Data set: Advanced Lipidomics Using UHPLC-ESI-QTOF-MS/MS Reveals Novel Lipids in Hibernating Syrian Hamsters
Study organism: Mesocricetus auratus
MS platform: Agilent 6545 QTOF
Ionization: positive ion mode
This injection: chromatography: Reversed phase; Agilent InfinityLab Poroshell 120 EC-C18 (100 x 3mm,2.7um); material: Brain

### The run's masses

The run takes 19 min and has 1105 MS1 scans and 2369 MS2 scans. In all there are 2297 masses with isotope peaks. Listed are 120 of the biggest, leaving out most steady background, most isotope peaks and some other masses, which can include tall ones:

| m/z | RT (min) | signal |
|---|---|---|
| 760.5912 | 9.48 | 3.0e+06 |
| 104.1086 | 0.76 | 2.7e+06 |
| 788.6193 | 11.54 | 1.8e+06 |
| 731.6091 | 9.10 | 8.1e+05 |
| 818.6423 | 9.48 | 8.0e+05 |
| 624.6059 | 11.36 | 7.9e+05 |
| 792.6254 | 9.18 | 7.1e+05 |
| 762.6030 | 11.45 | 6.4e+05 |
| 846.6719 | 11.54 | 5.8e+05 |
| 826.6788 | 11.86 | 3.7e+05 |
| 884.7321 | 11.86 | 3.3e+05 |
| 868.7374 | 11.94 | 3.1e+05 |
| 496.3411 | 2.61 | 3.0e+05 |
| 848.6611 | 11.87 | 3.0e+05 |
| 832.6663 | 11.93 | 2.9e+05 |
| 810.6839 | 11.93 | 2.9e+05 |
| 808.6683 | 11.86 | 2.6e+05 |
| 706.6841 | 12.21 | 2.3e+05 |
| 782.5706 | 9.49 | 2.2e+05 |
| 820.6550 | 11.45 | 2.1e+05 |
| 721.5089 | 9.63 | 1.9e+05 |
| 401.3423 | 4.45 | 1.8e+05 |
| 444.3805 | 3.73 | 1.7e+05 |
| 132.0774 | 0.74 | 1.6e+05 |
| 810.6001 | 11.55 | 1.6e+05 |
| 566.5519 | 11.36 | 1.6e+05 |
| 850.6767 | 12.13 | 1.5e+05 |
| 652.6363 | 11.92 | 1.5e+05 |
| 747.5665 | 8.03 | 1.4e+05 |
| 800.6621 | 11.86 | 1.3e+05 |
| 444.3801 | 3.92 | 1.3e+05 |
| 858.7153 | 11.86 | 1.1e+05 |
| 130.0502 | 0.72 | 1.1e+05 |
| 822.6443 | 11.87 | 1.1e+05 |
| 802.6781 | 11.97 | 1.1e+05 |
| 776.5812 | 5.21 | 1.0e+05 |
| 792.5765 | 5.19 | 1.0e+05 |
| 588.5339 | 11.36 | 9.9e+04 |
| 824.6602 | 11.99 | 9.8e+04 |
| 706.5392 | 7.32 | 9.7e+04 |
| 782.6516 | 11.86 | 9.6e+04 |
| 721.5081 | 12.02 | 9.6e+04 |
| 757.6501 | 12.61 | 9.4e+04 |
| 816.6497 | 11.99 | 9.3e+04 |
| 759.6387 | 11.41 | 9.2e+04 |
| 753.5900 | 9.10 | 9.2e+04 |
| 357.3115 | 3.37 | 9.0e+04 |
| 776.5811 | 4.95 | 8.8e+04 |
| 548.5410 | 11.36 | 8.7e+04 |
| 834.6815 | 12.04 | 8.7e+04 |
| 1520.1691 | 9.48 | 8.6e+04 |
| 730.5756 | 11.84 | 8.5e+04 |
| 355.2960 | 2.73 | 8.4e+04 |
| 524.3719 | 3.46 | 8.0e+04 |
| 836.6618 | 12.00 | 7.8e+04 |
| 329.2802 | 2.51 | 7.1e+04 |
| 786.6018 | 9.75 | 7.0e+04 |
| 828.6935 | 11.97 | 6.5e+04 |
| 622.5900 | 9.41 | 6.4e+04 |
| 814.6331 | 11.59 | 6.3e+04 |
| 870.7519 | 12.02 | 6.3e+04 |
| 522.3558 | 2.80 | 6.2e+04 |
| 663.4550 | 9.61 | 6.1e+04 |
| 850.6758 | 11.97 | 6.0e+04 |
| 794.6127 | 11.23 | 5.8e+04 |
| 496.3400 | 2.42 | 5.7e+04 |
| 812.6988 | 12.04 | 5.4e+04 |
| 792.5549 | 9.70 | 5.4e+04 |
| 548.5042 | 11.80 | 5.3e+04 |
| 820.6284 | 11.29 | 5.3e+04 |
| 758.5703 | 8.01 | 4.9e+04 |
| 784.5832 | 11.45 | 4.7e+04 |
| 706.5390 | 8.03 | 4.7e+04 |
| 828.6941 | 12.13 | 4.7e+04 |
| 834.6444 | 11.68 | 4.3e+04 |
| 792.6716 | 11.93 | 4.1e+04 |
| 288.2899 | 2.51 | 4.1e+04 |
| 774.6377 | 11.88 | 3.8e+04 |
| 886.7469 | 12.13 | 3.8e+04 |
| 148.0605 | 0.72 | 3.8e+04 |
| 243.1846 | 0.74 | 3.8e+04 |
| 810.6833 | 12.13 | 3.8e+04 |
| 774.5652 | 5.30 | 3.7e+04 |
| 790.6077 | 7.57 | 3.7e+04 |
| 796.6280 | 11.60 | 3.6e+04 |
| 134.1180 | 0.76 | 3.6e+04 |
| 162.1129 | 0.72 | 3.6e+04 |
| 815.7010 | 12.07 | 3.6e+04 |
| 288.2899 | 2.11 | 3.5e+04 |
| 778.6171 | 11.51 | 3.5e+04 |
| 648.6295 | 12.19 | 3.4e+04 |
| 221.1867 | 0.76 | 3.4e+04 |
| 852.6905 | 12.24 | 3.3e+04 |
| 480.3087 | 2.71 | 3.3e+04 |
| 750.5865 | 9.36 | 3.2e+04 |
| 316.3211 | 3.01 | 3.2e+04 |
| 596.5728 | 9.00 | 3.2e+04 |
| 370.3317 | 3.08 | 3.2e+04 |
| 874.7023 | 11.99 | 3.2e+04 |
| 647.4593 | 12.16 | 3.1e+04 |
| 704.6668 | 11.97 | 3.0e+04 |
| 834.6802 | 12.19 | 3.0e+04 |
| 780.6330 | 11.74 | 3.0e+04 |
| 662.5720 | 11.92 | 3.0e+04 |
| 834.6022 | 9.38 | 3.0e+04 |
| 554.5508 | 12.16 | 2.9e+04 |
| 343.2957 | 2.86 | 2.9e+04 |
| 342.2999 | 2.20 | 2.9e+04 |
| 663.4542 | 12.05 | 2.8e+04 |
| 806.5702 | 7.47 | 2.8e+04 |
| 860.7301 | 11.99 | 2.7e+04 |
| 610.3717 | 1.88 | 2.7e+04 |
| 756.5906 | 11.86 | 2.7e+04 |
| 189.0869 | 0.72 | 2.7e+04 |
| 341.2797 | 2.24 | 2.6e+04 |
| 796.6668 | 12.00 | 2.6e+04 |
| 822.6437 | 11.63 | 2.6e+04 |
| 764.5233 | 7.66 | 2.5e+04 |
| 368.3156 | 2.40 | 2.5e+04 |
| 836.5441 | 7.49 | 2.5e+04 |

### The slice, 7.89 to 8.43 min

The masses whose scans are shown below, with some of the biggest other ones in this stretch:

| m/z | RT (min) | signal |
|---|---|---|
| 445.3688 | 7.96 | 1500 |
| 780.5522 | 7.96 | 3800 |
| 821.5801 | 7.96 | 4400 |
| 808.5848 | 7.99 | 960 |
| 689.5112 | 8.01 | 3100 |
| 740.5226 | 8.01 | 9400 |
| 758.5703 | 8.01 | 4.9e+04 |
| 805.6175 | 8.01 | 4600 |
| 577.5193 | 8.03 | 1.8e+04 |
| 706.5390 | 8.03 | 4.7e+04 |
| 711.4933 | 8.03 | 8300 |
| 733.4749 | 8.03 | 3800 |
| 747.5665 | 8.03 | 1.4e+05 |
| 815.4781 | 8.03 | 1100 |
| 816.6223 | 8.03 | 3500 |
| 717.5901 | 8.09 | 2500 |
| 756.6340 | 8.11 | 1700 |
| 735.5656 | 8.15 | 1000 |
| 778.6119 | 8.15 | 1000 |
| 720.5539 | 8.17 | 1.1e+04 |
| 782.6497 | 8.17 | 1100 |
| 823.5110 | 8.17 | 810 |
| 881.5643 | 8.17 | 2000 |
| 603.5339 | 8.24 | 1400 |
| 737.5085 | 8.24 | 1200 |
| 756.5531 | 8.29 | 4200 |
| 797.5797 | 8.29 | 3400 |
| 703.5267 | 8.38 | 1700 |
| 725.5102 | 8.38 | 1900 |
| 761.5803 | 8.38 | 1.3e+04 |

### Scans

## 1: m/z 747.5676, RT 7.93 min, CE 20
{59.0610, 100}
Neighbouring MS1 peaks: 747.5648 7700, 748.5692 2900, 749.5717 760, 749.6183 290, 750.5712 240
Tentative composition C40H80N2O8P+. Another ion of the same compound would help confirm this. Estimated probability 0.85.
Assigned peaks:
  m/z 59.0610 C2H7N2+

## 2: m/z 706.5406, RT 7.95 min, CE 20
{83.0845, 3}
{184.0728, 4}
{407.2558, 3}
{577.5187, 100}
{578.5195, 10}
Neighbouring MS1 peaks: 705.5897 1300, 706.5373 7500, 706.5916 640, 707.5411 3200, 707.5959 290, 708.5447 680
[M+NH4]+ of C38H73O8P; probably CCCCCCCCC=CCCCCCCCC(=O)OC(COC(=O)CCCCCCCCCCCCCCC)COP(=O)(O)OC or a near isomer. Estimated probability 0.73. Class: Glycerophospholipids.
Assigned peaks:
  m/z 577.5187 C37H69O4+

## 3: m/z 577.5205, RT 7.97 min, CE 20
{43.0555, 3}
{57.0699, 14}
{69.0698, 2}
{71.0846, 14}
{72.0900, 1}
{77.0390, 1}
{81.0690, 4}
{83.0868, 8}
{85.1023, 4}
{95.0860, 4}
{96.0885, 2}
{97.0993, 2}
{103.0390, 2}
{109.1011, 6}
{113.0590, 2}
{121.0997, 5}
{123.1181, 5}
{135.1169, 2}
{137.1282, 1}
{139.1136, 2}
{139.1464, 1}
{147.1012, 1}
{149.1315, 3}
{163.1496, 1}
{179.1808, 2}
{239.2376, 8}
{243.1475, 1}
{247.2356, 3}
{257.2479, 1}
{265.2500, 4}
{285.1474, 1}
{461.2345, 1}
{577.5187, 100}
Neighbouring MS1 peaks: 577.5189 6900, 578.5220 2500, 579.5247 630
Comes out with scan 2, whose fragments include this mass, so it may be a piece formed before the scan. Without that clue: Composition C37H69O4+; not identified further. Estimated probability 0.99.
Assigned peaks:
  m/z 57.0699 C4H9+
  m/z 69.0698 C5H9+
  m/z 71.0846 C5H11+
  m/z 77.0390 C6H5+
  m/z 81.0690 C6H9+
  m/z 95.0860 C7H11+
  m/z 103.0390 C4H7O3+
  m/z 109.1011 C8H13+
  m/z 113.0590 C6H9O2+
  m/z 135.1169 C10H15+
  m/z 147.1012 C7H15O3+
  m/z 149.1315 C11H17+
  m/z 239.2376 C16H31O+
  m/z 257.2479 C16H33O2+
  m/z 577.5187 precursor

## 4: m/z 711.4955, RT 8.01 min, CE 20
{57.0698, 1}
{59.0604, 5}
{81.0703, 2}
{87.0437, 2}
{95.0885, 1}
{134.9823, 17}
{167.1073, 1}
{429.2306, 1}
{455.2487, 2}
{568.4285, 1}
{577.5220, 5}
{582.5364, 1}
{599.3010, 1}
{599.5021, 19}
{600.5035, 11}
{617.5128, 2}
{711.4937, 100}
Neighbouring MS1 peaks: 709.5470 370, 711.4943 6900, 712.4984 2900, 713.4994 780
Elutes with scan 2, and together they fit one molecule, C38H73O8P, as [M+NH4]+ there and [M+Na]+ here. So this ion is probably C38H73NaO8P+.
Assigned peaks:
  m/z 81.0703 C6H9+
  m/z 87.0437 C4H7O2+
  m/z 134.9823 CH5NaO4P+
  m/z 599.5021 C37H68NaO4+ loss of CH5O4P
  m/z 617.5128 C37H70NaO5+ loss of CH3O3P
  m/z 711.4937 precursor
Possible structures for C38H73O8P [M+Na]+ (probability):
  CCCCCCCCC=CCCCCCCCC(=O)OC(COC(=O)CCCCCCCCCCCCCCC)COP(=O)(O)OC 0.22
  CCCCCCCCC=CCCCCCCCCCC(=O)OC(COC(=O)CCCCCCCCCCCCC)COP(=O)(O)OC 0.06
  CCCCCCCCCC=CCCCCCCCC(=O)OC(COC(=O)CCCCCCCCCCCCCC)COP(=O)(O)OC 0.06
  CCCCCCCCC=CCCCCCCCCCCCC(=O)OC(COC(=O)CCCCCCCCCCC)COP(=O)(O)OC 0.05
  CCCCCCC=CCCCCCCCC(=O)OC(COC(=O)CCCCCCCCCCCCCCCCC)COP(=O)(O)OC 0.04
  not listed 0.57

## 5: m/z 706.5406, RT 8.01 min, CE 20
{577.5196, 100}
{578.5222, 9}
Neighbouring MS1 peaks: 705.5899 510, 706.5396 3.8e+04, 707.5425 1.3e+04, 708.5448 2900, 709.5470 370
[M+NH4]+ of C38H73O8P; probably CCCCCCCCC=CCCCCCCCC(=O)OC(COC(=O)CCCCCCCCCCCCCCC)COP(=O)(O)OC or a near isomer. Estimated probability 0.74. Class: Glycerophospholipids.
Assigned peaks:
  m/z 577.5196 C37H69O4+

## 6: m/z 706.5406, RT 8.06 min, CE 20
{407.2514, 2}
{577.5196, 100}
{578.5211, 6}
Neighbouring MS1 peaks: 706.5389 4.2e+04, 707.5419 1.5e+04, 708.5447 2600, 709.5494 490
[M+NH4]+ of C38H73O8P; probably CCCCCCCCC=CCCCCCCCC(=O)OC(COC(=O)CCCCCCCCCCCCCCC)COP(=O)(O)OC or a near isomer. Estimated probability 0.74. Class: Glycerophospholipids.
Assigned peaks:
  m/z 577.5196 C37H69O4+

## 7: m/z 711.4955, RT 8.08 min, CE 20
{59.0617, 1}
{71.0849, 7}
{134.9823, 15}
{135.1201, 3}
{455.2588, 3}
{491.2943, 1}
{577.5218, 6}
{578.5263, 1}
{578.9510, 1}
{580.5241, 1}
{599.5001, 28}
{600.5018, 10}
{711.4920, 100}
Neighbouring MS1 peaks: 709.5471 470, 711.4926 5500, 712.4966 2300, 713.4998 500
Appears at about the same time as scan 2, and together they fit one molecule, C38H73O8P, as [M+NH4]+ there and [M+Na]+ here. That would make the ion C38H73NaO8P+.
Assigned peaks:
  m/z 71.0849 C5H11+
  m/z 134.9823 CH5NaO4P+
  m/z 599.5001 C37H68NaO4+ loss of CH5O4P
  m/z 711.4920 precursor
Possible structures for C38H73O8P [M+Na]+ (probability):
  CCCCCCCCC=CCCCCCCCC(=O)OC(COC(=O)CCCCCCCCCCCCCCC)COP(=O)(O)OC 0.22
  CCCCCCCCC=CCCCCCCCCCC(=O)OC(COC(=O)CCCCCCCCCCCCC)COP(=O)(O)OC 0.06
  CCCCCCCCCC=CCCCCCCCC(=O)OC(COC(=O)CCCCCCCCCCCCCC)COP(=O)(O)OC 0.06
  CCCCCCCCC=CCCCCCCCCCCCC(=O)OC(COC(=O)CCCCCCCCCCC)COP(=O)(O)OC 0.05
  CCCCCCC=CCCCCCCCC(=O)OC(COC(=O)CCCCCCCCCCCCCCCCC)COP(=O)(O)OC 0.04
  not listed 0.57

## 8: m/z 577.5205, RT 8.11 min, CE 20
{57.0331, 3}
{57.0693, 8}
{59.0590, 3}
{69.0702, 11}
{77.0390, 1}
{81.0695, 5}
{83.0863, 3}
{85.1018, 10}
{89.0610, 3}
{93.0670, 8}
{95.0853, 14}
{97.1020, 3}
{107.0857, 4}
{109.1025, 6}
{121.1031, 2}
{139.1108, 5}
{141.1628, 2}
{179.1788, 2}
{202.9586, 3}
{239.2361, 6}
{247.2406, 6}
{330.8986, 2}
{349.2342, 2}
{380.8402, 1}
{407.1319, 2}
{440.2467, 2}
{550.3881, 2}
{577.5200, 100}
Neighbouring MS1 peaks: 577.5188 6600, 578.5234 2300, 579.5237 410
Comes out with scan 2, which has this ion among its fragments, so it may be a piece formed before the scan. From this scan alone: Composition C37H69O4+; not identified further. Estimated probability 0.99. Class: Glycerolipids.
Assigned peaks:
  m/z 57.0331 C3H5O+
  m/z 57.0693 C4H9+
  m/z 69.0702 C5H9+
  m/z 77.0390 C6H5+
  m/z 81.0695 C6H9+
  m/z 83.0863 C6H11+
  m/z 85.1018 C6H13+
  m/z 95.0853 C7H11+
  m/z 97.1020 C7H13+
  m/z 107.0857 C8H11+
  m/z 139.1108 C9H15O+
  m/z 141.1628 C10H21+
  m/z 179.1788 C13H23+
  m/z 239.2361 C16H31O+
  m/z 577.5200 precursor

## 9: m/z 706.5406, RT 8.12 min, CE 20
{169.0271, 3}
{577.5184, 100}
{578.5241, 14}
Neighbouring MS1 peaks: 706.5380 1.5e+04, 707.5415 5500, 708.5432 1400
[M+NH4]+ of C38H73O8P; probably CCCCCCCCC=CCCCCCCCC(=O)OC(COC(=O)CCCCCCCCCCCCCCC)COP(=O)(O)OC or a near isomer. Estimated probability 0.74.
Assigned peaks:
  m/z 577.5184 C37H69O4+

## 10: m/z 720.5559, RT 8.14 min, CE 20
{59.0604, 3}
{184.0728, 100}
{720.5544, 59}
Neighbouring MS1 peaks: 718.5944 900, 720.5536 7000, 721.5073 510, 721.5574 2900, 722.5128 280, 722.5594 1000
[M+H]+ of PC 31:0, C39H78NO8P (rule-based lipid annotation). Sum composition; the individual chains are not resolved.
Assigned peaks:
  m/z 184.0728 C5H15NO4P+
  m/z 720.5544 precursor

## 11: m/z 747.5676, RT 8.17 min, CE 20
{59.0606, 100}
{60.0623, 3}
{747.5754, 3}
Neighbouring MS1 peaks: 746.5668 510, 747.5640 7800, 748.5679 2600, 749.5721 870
A weak lead: PC 32:2, C40H76NO8P, [M+NH4]+. Estimated probability 0.54.
Assigned peaks:
  m/z 59.0606 C2H7N2+

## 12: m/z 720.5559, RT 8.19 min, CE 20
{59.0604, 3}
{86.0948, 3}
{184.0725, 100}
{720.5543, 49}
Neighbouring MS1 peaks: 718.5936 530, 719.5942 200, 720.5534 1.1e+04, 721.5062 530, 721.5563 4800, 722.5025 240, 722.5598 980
phosphatidylcholine; PC 31:0; C39H78NO8P; [M+H]+.
Assigned peaks:
  m/z 184.0725 C5H15NO4P+
  m/z 720.5543 precursor

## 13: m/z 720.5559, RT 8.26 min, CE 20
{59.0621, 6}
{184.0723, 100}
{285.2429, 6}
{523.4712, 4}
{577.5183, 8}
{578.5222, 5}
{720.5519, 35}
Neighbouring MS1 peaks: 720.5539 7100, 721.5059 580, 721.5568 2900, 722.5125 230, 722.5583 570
Fragments are those of a phosphatidylcholine. Mass fits PC 31:0, C39H78NO8P, as [M+H]+. Only the total of carbons and double bonds is known.
Assigned peaks:
  m/z 184.0723 C5H15NO4P+
  m/z 285.2429 C17H33O3+
  m/z 523.4712 C33H63O4+ loss of C6H16NO4P
  m/z 577.5183 C37H69O4+
  m/z 720.5519 precursor

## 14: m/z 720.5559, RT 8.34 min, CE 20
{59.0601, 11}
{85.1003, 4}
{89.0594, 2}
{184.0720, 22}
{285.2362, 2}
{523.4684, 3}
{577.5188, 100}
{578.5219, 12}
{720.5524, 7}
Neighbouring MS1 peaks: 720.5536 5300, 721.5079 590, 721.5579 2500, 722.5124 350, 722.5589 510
Tentative composition C39H79NO8P+. Estimated probability 0.61.
Assigned peaks:
  m/z 85.1003 C6H13+
  m/z 577.5188 C37H69O4+
  m/z 720.5524 precursor

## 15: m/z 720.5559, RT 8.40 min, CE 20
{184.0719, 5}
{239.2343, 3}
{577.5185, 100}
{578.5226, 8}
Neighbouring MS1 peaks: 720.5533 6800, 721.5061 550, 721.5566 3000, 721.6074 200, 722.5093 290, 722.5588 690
Tentative composition C39H79NO8P+. Estimated probability 0.61.
Assigned peaks:
  m/z 577.5185 C37H69O4+

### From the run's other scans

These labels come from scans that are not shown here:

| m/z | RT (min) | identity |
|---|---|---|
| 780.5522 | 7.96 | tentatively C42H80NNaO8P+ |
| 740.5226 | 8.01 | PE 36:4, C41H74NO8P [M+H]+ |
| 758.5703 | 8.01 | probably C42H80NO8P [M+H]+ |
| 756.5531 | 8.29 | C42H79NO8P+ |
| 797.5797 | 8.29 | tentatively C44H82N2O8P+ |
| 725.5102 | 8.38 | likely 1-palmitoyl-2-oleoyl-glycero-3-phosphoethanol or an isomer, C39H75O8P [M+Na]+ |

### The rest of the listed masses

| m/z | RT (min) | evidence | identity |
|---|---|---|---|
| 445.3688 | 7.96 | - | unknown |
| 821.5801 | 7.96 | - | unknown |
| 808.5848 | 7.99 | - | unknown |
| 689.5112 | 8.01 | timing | probably [M+H]+ of the molecule that gives 706.5390 (C38H73O8P) |
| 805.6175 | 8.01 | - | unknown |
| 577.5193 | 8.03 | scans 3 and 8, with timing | C37H69O4+, probably an in-source fragment of the molecule that gives 706.5390 (C38H73O8P) |
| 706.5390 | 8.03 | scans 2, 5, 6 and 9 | likely CCCCCCCCC=CCCCCCCCC(=O)OC(COC(=O)CCCCCCCCCCCCCCC)COP(=O)(O)OC or an isomer, C38H73O8P [M+NH4]+ |
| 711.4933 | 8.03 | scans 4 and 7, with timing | probably [M+Na]+ of the molecule that gives 706.5390 (C38H73O8P) |
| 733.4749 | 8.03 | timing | probably [M+2Na-H]+ of the molecule that gives 706.5390 (C38H73O8P) |
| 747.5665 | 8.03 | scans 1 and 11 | tentatively PC 32:2, C40H76NO8P [M+NH4]+ |
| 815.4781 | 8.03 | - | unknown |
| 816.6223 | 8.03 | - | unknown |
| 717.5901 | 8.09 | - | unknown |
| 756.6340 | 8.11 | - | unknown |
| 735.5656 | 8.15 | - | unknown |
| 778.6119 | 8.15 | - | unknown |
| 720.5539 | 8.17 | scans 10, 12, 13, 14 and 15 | PC 31:0, C39H78NO8P [M+H]+ |
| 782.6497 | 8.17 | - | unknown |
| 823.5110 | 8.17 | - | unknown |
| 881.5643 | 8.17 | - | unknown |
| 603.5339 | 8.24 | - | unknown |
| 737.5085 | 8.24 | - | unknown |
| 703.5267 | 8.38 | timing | probably [M+H]+ of the molecule that gives 725.5102 (C39H75O8P) |
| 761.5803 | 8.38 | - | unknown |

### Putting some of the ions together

- At 8.03 min, 5 masses probably come from one molecule, likely CCCCCCCCC=CCCCCCCCC(=O)OC(COC(=O)CCCCCCCCCCCCCCC)COP(=O)(O)OC or an isomer (C38H73O8P): 706.5390 [M+NH4]+, 689.5112 [M+H]+, 711.4933 [M+Na]+, 733.4749 [M+2Na-H]+ and 577.5193 fragment.
- At 8.38 min, 2 masses probably come from one molecule, likely 1-palmitoyl-2-oleoyl-glycero-3-phosphoethanol or an isomer (C39H75O8P): 725.5102 [M+Na]+ and 703.5267 [M+H]+.